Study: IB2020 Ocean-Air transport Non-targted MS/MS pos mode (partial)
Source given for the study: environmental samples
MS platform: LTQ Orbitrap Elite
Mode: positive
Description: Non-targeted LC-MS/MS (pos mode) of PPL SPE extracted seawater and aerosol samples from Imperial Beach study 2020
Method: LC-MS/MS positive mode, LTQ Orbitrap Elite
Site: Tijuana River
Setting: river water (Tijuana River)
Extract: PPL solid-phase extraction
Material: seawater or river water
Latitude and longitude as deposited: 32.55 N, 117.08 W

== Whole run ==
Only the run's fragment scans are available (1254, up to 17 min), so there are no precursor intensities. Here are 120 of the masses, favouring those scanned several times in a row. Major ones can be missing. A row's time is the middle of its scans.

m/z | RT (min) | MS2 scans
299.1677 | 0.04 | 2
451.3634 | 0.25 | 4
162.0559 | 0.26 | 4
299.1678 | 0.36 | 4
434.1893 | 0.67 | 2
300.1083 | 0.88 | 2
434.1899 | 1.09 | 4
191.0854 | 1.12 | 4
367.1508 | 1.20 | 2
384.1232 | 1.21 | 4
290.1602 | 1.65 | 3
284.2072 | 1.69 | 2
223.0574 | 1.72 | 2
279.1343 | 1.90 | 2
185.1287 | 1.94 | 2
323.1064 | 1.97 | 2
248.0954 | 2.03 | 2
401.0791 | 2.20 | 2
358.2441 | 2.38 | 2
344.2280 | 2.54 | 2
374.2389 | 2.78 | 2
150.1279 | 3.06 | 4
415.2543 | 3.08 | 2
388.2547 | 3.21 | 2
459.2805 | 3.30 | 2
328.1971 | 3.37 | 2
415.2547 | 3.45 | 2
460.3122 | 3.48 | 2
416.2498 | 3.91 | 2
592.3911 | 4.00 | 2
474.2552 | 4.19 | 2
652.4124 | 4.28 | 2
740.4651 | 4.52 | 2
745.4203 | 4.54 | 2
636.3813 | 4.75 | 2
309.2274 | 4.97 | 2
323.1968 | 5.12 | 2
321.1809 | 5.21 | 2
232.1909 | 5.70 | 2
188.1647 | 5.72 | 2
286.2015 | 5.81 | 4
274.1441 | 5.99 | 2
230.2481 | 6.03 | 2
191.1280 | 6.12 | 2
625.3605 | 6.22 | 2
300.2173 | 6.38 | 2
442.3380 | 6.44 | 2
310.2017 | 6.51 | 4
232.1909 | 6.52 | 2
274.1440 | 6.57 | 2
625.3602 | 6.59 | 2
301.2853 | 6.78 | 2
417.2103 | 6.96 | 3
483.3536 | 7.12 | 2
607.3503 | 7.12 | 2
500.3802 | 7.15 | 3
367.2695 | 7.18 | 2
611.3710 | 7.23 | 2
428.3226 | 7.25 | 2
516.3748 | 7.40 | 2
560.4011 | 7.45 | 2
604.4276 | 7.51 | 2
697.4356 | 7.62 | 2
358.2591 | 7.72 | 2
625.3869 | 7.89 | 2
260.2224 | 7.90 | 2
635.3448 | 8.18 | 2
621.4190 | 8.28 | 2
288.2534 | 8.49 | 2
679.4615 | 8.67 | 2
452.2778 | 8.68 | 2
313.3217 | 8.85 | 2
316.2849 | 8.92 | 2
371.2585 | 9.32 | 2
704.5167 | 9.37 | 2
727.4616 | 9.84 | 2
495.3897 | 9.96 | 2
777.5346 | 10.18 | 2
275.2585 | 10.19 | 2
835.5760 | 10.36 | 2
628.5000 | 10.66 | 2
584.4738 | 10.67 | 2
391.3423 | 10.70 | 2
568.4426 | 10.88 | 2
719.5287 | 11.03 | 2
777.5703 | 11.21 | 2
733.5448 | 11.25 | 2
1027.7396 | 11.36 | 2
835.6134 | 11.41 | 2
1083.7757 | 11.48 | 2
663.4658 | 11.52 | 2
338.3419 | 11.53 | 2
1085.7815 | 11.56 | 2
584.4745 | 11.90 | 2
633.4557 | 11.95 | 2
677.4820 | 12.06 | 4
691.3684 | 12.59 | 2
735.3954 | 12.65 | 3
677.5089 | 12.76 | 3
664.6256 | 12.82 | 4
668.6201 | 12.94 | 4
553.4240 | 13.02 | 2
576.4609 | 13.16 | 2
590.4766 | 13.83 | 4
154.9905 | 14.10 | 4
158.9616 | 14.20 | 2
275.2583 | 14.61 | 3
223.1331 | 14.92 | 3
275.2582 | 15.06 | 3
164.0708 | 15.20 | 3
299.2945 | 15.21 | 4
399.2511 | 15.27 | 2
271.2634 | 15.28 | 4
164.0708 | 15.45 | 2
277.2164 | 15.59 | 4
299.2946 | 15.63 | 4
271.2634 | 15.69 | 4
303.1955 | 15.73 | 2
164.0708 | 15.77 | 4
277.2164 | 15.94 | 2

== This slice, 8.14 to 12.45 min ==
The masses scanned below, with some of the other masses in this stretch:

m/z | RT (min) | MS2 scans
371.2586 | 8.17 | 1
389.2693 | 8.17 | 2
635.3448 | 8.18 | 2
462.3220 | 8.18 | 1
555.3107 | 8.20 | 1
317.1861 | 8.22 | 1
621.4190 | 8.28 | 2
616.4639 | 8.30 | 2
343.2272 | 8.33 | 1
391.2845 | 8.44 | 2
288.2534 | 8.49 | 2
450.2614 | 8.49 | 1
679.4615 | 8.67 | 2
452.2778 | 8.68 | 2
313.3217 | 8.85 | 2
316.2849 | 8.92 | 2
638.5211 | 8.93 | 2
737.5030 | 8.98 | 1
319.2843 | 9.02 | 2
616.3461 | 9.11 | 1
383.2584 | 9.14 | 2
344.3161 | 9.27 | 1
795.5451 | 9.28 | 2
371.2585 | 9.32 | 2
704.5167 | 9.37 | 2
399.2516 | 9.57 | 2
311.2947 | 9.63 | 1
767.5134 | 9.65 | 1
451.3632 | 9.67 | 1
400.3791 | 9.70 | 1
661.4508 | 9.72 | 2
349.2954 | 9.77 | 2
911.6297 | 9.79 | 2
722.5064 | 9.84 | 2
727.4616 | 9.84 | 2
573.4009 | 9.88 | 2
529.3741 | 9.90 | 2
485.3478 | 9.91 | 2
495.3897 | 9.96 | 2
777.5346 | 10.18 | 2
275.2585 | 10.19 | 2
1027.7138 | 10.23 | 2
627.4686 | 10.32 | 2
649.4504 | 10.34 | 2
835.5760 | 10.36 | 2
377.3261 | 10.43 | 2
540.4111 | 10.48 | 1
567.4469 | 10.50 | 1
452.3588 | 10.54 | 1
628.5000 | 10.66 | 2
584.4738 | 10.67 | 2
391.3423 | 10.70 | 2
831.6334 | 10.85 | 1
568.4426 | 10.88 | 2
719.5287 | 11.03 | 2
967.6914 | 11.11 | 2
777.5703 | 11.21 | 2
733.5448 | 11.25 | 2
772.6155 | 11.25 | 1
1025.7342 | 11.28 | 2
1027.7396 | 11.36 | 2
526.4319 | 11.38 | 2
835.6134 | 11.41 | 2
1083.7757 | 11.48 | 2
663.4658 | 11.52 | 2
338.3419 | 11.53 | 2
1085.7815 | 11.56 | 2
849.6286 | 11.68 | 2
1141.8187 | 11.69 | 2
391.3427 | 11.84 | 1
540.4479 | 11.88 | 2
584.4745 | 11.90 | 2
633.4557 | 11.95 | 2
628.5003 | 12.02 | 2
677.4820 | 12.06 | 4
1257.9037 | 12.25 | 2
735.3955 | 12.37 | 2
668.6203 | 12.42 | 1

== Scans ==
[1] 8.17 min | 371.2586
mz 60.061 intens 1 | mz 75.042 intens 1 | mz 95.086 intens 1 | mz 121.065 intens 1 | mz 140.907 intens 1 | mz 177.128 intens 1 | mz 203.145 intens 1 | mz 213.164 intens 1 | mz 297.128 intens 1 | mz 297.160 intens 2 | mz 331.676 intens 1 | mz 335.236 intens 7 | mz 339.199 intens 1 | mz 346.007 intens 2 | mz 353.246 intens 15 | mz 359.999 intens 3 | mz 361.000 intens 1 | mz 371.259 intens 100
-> Tentative formulas, best first: C24H35O3+ 0.95. Assuming C24H35O3+: fragment formulas: 353.246 C24H33O2+, 335.236 C24H31O+, 177.128 C12H17O+, 121.065 C8H9O+, 95.086 C7H11+. Mass differences fit H2O to 353.246, 2 H2O to 335.236.

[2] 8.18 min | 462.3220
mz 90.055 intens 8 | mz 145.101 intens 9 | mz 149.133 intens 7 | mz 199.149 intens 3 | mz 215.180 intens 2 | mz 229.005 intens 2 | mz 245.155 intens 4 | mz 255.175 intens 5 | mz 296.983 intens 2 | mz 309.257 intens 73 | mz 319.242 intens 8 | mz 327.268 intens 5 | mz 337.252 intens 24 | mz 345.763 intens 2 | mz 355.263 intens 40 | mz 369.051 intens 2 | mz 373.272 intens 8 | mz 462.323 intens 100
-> By mass alone: 145.101 C11H13+, 90.055 C3H8NO2+.

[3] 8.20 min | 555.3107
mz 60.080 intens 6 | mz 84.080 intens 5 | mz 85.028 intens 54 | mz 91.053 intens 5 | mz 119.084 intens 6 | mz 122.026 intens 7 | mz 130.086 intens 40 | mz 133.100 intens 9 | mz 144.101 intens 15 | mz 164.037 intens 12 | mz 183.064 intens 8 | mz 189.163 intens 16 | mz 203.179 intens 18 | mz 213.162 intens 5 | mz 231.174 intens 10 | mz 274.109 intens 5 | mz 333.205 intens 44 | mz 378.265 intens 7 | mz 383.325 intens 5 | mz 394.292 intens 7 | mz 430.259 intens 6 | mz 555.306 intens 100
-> Tentative formulas, best first: C28H47N2O7S+ 0.24. By mass alone: 144.101 C7H14NO2+, 133.100 C10H13+, 130.086 C6H12NO2+, 85.028 C4H5O2+, 84.080 C5H10N+, 60.080 C3H10N+. Commonly read as 85.028 (the acylcarnitine marker), though other structures fit.

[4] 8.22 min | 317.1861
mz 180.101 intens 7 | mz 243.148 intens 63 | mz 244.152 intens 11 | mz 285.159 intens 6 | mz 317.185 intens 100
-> Tentatively CCC1=C(C)C(=O)NC1=Cc1[nH]c(C)c(CCC(=O)OC)c1C or a related isomer (C18H24N2O3, [M+H]+). Confidence 0.51. Likely class: Tetrapyrroles and derivatives.
Possible structures for C18H24N2O3 [M+H]+ (probability):
  CCC1=C(C)C(=O)NC1=Cc1[nH]c(C)c(CCC(=O)OC)c1C: 0.14
  CCC1=C(C)C(=O)NC1=Cc1[nH]c(C)c(C)c1CCC(=O)OC: 0.04
  not listed: 0.82
Peak formulas, by exact mass:
  180.101 = C10H14NO2+
  243.148 = C15H19N2O+ loss of C3H6O2
  285.159 = C17H21N2O2+ loss of CH4O
  317.185 = C18H25N2O3+ precursor

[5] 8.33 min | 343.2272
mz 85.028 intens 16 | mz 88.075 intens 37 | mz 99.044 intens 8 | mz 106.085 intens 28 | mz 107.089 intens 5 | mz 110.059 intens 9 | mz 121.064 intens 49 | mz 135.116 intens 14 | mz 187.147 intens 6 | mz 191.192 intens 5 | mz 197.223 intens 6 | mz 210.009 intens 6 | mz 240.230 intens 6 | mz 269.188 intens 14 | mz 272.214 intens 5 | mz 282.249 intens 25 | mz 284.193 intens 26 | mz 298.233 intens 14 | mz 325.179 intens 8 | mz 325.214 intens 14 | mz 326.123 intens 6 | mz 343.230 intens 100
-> C22H31O3+; most likely C22H30O3 as [M+H]+. No structure assigned.

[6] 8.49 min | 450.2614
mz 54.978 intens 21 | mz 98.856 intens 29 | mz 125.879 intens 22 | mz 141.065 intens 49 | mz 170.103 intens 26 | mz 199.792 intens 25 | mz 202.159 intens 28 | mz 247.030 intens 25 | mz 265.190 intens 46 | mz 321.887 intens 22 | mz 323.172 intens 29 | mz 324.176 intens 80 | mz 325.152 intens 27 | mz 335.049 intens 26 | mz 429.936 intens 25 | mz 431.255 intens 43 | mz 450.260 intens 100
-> Composition C21H41NO7P+; not identified further. This scan alone may not settle the call.

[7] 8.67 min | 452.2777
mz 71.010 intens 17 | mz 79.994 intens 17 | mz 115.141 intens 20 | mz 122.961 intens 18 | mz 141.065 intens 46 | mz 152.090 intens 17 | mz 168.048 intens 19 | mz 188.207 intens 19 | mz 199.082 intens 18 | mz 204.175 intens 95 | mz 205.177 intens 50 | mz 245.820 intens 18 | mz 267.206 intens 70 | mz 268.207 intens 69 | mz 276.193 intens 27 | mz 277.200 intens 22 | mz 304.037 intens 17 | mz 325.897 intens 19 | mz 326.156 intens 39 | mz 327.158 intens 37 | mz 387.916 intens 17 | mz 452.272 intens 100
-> Composition C21H43NO7P+; not identified further. This scan alone may not settle the call.

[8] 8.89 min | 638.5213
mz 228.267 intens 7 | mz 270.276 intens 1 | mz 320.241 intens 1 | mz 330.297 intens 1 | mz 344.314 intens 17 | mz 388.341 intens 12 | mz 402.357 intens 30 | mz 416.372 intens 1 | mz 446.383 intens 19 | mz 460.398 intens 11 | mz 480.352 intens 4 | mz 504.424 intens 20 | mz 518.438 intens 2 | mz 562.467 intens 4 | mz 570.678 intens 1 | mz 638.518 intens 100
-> Tentative formulas, best first: C34H72NO9+ 0.68. Assuming C34H72NO9+: assigned product ions: 504.424 C28H58NO6+, 480.352 C24H50NO8+, 460.398 C26H54NO5+, 446.383 C25H52NO5+, 416.372 C24H50NO4+, 402.357 C23H48NO4+, 388.341 C22H46NO4+, 344.314 C20H42NO3+, 320.241 C16H34NO5+, 228.267 C15H34N+.

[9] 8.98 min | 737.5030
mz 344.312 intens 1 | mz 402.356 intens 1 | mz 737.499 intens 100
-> Tentative composition C36H74NaO13+. This ion alone may not settle the call.

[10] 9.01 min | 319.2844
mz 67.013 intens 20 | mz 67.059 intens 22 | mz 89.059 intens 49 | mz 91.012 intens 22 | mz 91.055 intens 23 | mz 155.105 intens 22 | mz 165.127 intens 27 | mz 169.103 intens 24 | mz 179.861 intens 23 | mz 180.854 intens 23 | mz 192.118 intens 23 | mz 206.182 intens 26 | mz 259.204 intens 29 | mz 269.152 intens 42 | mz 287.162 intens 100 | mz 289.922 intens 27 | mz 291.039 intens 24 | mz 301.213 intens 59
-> Composition C18H39O4+; not identified further. This scan alone may not settle the call.

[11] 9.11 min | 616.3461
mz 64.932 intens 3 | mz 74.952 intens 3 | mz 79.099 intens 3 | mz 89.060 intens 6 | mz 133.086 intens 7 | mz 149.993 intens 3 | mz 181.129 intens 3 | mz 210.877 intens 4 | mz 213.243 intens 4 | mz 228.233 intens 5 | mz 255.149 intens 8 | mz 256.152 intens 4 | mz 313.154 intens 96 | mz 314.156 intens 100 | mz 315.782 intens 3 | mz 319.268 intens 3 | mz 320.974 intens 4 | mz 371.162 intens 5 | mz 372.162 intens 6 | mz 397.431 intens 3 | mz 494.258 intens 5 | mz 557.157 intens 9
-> Composition C27H55NO12P+; not identified further. This scan alone may not settle the call. Confidence 0.92.
Peak formulas, by exact mass:
  89.060 = C4H9O2+
  133.086 = C6H13O3+

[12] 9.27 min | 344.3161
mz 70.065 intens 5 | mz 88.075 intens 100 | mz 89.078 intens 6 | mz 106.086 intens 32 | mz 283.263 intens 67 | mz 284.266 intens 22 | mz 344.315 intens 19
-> Tentatively N,N-bis(2-hydroxyethyl)hexadecanamide, CCCCCCCCCCCCCCCC(=O)N(CCO)CCO or a related isomer (C20H41NO3, [M+H]+). Confidence 0.56. Likely class: Fatty Acyls.
Peak formulas, by exact mass:
  70.065 = C4H8N+
  88.075 = C4H10NO+
  106.086 = C4H12NO2+
  283.263 = C18H35O2+ loss of C2H7NO
  344.315 = C20H42NO3+ precursor

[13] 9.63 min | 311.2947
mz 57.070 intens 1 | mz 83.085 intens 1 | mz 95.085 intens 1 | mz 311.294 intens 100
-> C20H39O2+; most likely C20H38O2 as [M+H]+. No structure assigned. Confidence 0.89.
Possible structures for C20H38O2 [M+H]+ (probability):
  oleyl acetate, CCCCCCCCC=CCCCCCCCCOC(C)=O: 0.41
  Vaccenyl acetate, CCCCCCC=CCCCCCCCCCCOC(C)=O: 0.18
  [(Z)-octadec-8-enyl] acetate, CCCCCCCCCC=CCCCCCCCOC(C)=O: 0.04
  not listed: 0.37
Peak formulas, by exact mass:
  57.070 = C4H9+
  83.085 = C6H11+
  95.085 = C7H11+
  311.294 = C20H39O2+ precursor

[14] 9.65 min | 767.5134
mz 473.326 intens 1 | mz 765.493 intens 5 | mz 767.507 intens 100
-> Composition C37H76NaO14+; not identified further. This ion alone may not settle the call.

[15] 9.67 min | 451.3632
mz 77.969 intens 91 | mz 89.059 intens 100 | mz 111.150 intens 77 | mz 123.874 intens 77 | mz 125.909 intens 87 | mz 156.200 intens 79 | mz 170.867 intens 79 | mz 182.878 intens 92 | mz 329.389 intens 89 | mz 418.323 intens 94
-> Composition C24H51O7+; not identified further. This scan alone may not settle the call.

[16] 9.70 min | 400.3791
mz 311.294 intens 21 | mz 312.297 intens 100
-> Tentative composition C24H50NO3+. Much of the strong signal is not assigned to this ion.

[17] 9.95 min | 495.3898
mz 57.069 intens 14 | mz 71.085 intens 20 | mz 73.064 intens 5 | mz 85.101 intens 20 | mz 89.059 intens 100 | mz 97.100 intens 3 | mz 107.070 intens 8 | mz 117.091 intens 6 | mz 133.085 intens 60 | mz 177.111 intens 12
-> Tentatively Dodecylheptaglycol, CCCCCCCCCCCCOCCOCCOCCOCCOCCOCCOCCO or a related isomer (C26H54O8, [M+H]+). Confidence 0.50. Likely class: Organooxygen compounds.
Peak formulas, by exact mass:
  57.069 = C4H9+
  71.085 = C5H11+
  73.064 = C4H9O+
  85.101 = C6H13+
  89.059 = C4H9O2+
  107.070 = C4H11O3+
  117.091 = C6H13O2+
  133.085 = C6H13O3+
  177.111 = C8H17O4+

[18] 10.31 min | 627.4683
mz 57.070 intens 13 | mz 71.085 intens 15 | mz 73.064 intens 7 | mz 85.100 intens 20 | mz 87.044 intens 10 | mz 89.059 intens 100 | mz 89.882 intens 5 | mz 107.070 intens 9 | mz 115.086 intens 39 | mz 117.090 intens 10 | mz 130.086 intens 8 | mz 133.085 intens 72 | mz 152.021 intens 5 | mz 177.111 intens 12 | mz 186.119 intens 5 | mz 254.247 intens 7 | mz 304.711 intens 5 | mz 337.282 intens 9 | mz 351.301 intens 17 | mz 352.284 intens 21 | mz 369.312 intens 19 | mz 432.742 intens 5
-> C32H67O11+; most likely C32H66O11 as [M+H]+. No structure assigned. Confidence 0.74.
Possible structures for C32H66O11 [M+H]+ (probability):
  CCCCCCCCCCCCOCCOCCOCCOCCOCCOCCOCCOCCOCCOCCO: 0.39
  not listed: 0.61
Peak formulas, by exact mass:
  57.070 = C4H9+
  71.085 = C5H11+
  73.064 = C4H9O+
  85.100 = C6H13+
  87.044 = C4H7O2+
  89.059 = C4H9O2+
  107.070 = C4H11O3+
  133.085 = C6H13O3+
  177.111 = C8H17O4+

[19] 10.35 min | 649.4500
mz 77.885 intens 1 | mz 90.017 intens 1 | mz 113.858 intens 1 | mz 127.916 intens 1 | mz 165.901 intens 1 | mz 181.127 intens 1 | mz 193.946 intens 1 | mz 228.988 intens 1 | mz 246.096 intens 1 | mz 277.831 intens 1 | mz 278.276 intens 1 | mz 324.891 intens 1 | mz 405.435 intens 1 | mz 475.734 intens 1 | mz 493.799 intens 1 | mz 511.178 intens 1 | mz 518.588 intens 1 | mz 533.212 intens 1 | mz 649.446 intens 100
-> Elutes with scan 18, and the two masses fit one molecule, C32H66O11, as [M+H]+ there and [M+Na]+ here. So this ion is probably C32H66NaO11+.

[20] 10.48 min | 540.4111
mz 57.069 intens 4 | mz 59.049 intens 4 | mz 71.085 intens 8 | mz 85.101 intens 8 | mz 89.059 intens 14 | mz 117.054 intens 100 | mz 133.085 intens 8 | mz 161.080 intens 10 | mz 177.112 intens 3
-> [M+NH4]+ of C27H54O9; probably CCCCCCCCCCCCOCCOCCOCCOCCOCCOCCOCC(=O)OC or a near isomer. Confidence 0.75. Likely class: Carboxylic acids and derivatives.
Peak formulas, by exact mass:
  71.085 = C5H11+
  85.101 = C6H13+
  89.059 = C4H9O2+
  117.054 = C5H9O3+
  133.085 = C6H13O3+
  161.080 = C7H13O4+

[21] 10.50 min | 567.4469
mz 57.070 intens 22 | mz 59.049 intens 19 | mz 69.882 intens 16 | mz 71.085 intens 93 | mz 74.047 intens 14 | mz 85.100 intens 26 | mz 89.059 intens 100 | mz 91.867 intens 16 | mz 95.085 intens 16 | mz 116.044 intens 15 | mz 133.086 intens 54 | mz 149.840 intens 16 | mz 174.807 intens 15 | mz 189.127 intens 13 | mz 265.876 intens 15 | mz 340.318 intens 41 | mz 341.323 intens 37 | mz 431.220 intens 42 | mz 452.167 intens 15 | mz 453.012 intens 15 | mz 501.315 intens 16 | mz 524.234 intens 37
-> C30H63O9+; most likely C30H62O9 as [M+H]+. No structure assigned.

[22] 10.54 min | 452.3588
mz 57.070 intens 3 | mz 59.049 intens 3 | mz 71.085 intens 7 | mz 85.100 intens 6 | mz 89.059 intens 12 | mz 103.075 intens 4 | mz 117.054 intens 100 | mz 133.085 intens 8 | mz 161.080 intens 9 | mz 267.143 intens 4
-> Tentatively CCCCCCCCCCCCOCCOCCOCCOCCOCC(=O)OC or a related isomer (C23H46O7, [M+NH4]+). Confidence 0.62. Likely class: Carboxylic acids and derivatives.
Peak formulas, by exact mass:
  71.085 = C5H11+
  85.100 = C6H13+
  89.059 = C4H9O2+
  103.075 = C5H11O2+
  117.054 = C5H9O3+
  133.085 = C6H13O3+
  161.080 = C7H13O4+
  267.143 = C11H23O7+

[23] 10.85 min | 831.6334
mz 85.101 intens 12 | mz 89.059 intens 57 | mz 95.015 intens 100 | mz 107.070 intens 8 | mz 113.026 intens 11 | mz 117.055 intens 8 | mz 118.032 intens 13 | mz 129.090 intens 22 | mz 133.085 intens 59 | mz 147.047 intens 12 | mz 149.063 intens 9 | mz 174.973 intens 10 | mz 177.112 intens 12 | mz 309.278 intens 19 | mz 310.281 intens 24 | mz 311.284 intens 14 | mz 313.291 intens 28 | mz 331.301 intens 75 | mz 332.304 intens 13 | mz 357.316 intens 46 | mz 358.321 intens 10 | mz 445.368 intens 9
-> By mass alone: 133.085 C6H13O3+, 129.090 C7H13O2+, 117.055 C5H9O3+, 107.070 C4H11O3+, 89.059 C4H9O2+, 85.101 C6H13+. Commonly read as 133.085 (polyethylene glycol unit), 89.059 (polyethylene glycol unit), though other structures fit.

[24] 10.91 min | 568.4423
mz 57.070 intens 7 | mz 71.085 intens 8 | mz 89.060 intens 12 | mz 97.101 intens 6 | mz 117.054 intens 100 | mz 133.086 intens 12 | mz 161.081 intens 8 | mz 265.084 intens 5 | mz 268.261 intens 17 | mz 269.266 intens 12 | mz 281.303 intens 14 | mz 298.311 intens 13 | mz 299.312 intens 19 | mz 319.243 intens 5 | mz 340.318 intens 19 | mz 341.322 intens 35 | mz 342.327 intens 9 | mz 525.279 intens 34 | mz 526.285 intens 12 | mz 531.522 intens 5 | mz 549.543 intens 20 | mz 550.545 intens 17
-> Tentative composition C29H62NO9+.

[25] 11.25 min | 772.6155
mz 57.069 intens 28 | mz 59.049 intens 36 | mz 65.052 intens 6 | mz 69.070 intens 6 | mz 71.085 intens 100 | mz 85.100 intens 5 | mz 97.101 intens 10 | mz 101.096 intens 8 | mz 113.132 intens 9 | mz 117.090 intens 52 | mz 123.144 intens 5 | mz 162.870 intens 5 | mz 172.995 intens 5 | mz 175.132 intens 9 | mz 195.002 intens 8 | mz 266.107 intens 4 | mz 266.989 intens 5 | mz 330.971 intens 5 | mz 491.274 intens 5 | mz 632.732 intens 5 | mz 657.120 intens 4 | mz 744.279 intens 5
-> C40H86NO12+; most likely C40H82O12 as [M+NH4]+. No structure assigned. Confidence 0.77.
Peak formulas, by exact mass:
  57.069 = C4H9+
  59.049 = C3H7O+
  69.070 = C5H9+
  71.085 = C5H11+
  85.100 = C6H13+
  97.101 = C7H13+
  101.096 = C6H13O+
  113.132 = C8H17+
  117.090 = C6H13O2+
  175.132 = C9H19O3+

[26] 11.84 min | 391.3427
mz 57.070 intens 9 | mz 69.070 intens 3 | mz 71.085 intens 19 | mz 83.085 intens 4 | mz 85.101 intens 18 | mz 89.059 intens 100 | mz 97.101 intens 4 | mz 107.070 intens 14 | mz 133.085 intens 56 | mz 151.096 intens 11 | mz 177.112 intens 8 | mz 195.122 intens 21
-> Tentatively 2-[2-[2-(2-tetradecoxyethoxy)ethoxy]ethoxy]ethanol, CCCCCCCCCCCCCCOCCOCCOCCOCCO or a related isomer (C22H46O5, [M+H]+). Confidence 0.65. Likely class: Organooxygen compounds.
Peak formulas, by exact mass:
  57.070 = C4H9+
  71.085 = C5H11+
  85.101 = C6H13+
  107.070 = C4H11O3+
  151.096 = C6H15O4+
  195.122 = C8H19O5+

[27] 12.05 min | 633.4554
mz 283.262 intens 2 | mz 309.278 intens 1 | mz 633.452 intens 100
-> C32H66NaO10+; most likely C32H66O10 as [M+Na]+. No structure assigned. Confidence 0.92. Likely class: Organooxygen compounds. This ion alone may not settle the call.
Peak formulas, by exact mass:
  283.262 = C18H35O2+
  309.278 = C20H37O2+
  633.452 = C32H66NaO10+ precursor

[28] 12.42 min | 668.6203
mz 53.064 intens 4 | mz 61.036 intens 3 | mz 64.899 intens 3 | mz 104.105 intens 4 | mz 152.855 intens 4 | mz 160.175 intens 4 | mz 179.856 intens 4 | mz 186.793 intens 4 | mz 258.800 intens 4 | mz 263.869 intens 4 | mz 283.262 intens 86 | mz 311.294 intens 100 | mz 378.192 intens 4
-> Tentative composition C41H82NO5+. This scan alone may not settle the call. Confidence 0.80.
Peak formulas, by exact mass:
  283.262 = C18H35O2+
  311.294 = C20H39O2+

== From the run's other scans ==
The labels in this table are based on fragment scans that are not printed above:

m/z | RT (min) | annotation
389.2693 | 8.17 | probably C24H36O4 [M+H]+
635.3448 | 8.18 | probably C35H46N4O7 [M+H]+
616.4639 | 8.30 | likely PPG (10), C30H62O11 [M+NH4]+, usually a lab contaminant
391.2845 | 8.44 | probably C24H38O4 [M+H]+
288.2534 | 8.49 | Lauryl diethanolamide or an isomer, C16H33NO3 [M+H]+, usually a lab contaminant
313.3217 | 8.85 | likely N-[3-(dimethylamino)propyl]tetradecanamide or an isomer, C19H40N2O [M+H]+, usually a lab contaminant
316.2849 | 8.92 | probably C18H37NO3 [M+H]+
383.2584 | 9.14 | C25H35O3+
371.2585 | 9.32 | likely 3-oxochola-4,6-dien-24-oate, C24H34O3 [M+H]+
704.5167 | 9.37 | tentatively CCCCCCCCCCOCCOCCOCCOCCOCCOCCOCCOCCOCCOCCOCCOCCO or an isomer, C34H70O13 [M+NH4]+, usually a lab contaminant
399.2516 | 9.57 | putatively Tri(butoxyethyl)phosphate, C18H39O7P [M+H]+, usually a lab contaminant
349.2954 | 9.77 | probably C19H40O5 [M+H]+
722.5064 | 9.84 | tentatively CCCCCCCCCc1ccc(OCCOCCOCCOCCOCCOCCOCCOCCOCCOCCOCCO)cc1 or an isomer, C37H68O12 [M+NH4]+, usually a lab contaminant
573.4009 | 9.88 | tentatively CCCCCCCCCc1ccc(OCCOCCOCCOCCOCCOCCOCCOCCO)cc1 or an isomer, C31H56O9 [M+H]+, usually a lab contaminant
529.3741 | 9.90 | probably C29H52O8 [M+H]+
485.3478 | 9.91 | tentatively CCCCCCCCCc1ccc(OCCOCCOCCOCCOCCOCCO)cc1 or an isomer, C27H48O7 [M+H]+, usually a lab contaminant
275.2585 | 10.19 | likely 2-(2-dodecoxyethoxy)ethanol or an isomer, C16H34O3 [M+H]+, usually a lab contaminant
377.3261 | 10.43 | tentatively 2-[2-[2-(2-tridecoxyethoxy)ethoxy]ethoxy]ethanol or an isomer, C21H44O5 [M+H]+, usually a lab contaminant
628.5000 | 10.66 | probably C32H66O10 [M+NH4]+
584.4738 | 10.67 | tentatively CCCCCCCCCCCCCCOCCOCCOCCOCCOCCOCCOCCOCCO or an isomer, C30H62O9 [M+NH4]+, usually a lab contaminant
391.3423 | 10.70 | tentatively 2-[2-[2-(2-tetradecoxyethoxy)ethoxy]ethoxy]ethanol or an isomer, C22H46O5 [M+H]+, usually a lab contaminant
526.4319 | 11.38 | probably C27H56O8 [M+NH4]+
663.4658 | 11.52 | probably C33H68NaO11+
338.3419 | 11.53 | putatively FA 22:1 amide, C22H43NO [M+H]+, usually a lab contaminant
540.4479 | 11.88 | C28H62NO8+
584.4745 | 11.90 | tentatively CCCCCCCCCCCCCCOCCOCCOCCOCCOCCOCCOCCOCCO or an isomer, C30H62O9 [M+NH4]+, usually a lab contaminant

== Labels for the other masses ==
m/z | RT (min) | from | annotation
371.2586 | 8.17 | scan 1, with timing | probably [M+H-H2O]+ of the molecule that gives 389.2693 (C24H36O4)
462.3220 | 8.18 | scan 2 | unassigned
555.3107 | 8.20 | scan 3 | unassigned
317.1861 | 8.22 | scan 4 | tentatively CCC1=C(C)C(=O)NC1=Cc1[nH]c(C)c(CCC(=O)OC)c1C or an isomer, C18H24N2O3 [M+H]+
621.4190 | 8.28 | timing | probably [M+Na]+ of the molecule that gives 616.4639 (likely PPG (10)), usually a lab contaminant
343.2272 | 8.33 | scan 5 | probably C22H30O3 [M+H]+
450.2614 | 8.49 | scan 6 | probably C21H41NO7P+
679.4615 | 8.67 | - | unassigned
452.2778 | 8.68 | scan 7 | probably C21H43NO7P+
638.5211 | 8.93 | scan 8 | unassigned
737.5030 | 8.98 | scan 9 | tentatively C36H74NaO13+
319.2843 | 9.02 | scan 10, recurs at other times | probably C18H39O4+ (perhaps background, or a peak's tail)
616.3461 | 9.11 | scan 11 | probably C27H55NO12P+
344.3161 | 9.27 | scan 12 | tentatively N,N-bis(2-hydroxyethyl)hexadecanamide or an isomer, C20H41NO3 [M+H]+, usually a lab contaminant
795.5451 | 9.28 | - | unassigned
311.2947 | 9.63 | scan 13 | probably C20H38O2 [M+H]+
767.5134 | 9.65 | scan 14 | probably C37H76NaO14+
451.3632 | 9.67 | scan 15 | probably C24H51O7+
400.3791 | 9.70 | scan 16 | tentatively C24H50NO3+ (the spectrum may be mixed)
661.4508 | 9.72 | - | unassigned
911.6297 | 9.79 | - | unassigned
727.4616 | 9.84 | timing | probably [M+Na]+ of the molecule that gives 722.5064 (C37H68O12), usually a lab contaminant
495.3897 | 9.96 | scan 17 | tentatively Dodecylheptaglycol or an isomer, C26H54O8 [M+H]+, usually a lab contaminant
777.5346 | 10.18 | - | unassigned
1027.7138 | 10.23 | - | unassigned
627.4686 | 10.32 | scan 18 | probably C32H66O11 [M+H]+
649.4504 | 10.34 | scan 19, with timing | probably [M+Na]+ of the molecule that gives 627.4686 (C32H66O11)
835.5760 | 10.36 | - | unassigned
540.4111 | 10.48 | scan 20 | likely CCCCCCCCCCCCOCCOCCOCCOCCOCCOCCOCC(=O)OC or an isomer, C27H54O9 [M+NH4]+, usually a lab contaminant
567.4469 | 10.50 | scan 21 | probably C30H62O9 [M+H]+
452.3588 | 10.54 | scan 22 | tentatively CCCCCCCCCCCCOCCOCCOCCOCCOCC(=O)OC or an isomer, C23H46O7 [M+NH4]+, usually a lab contaminant
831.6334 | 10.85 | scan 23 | unassigned
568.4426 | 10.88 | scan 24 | tentatively C29H62NO9+
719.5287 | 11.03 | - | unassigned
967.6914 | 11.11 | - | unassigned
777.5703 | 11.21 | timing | probably [M+Na]+ of the molecule that gives 772.6155 (C40H82O12)
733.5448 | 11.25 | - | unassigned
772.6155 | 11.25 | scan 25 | probably C40H82O12 [M+NH4]+
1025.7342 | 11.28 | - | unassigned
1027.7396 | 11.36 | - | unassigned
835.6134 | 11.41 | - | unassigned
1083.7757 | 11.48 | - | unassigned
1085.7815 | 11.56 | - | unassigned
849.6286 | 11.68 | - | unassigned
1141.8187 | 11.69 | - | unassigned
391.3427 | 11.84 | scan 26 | tentatively 2-[2-[2-(2-tetradecoxyethoxy)ethoxy]ethoxy]ethanol or an isomer, C22H46O5 [M+H]+, usually a lab contaminant
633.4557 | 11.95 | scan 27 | probably C32H66O10 [M+Na]+
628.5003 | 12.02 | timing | probably [M+NH4]+ of the molecule that gives 633.4557 (C32H66O10)
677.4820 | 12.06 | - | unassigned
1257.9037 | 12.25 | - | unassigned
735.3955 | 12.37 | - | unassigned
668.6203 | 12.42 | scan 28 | tentatively C41H82NO5+

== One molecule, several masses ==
- At 8.17 min, 2 masses probably come from one molecule, C24H36O4: 389.2693 [M+H]+ and 371.2586 [M+H-H2O]+.
- At 8.30 min, 2 masses probably come from one molecule, likely PPG (10) (C30H62O11), usually a lab contaminant: 616.4639 [M+NH4]+ and 621.4190 [M+Na]+.
- At 9.84 min, 2 masses probably come from one molecule, tentatively CCCCCCCCCc1ccc(OCCOCCOCCOCCOCCOCCOCCOCCOCCOCCOCCO)cc1 or an isomer (C37H68O12), usually a lab contaminant: 722.5064 [M+NH4]+ and 727.4616 [M+Na]+.
- At 10.32 min, 2 masses probably come from one molecule, C32H66O11: 627.4686 [M+H]+ and 649.4504 [M+Na]+.
- At 11.25 min, 2 masses probably come from one molecule, C40H82O12: 772.6155 [M+NH4]+ and 777.5703 [M+Na]+.
- At 11.95 min, 2 masses probably come from one molecule, C32H66O10: 633.4557 [M+Na]+ and 628.5003 [M+NH4]+.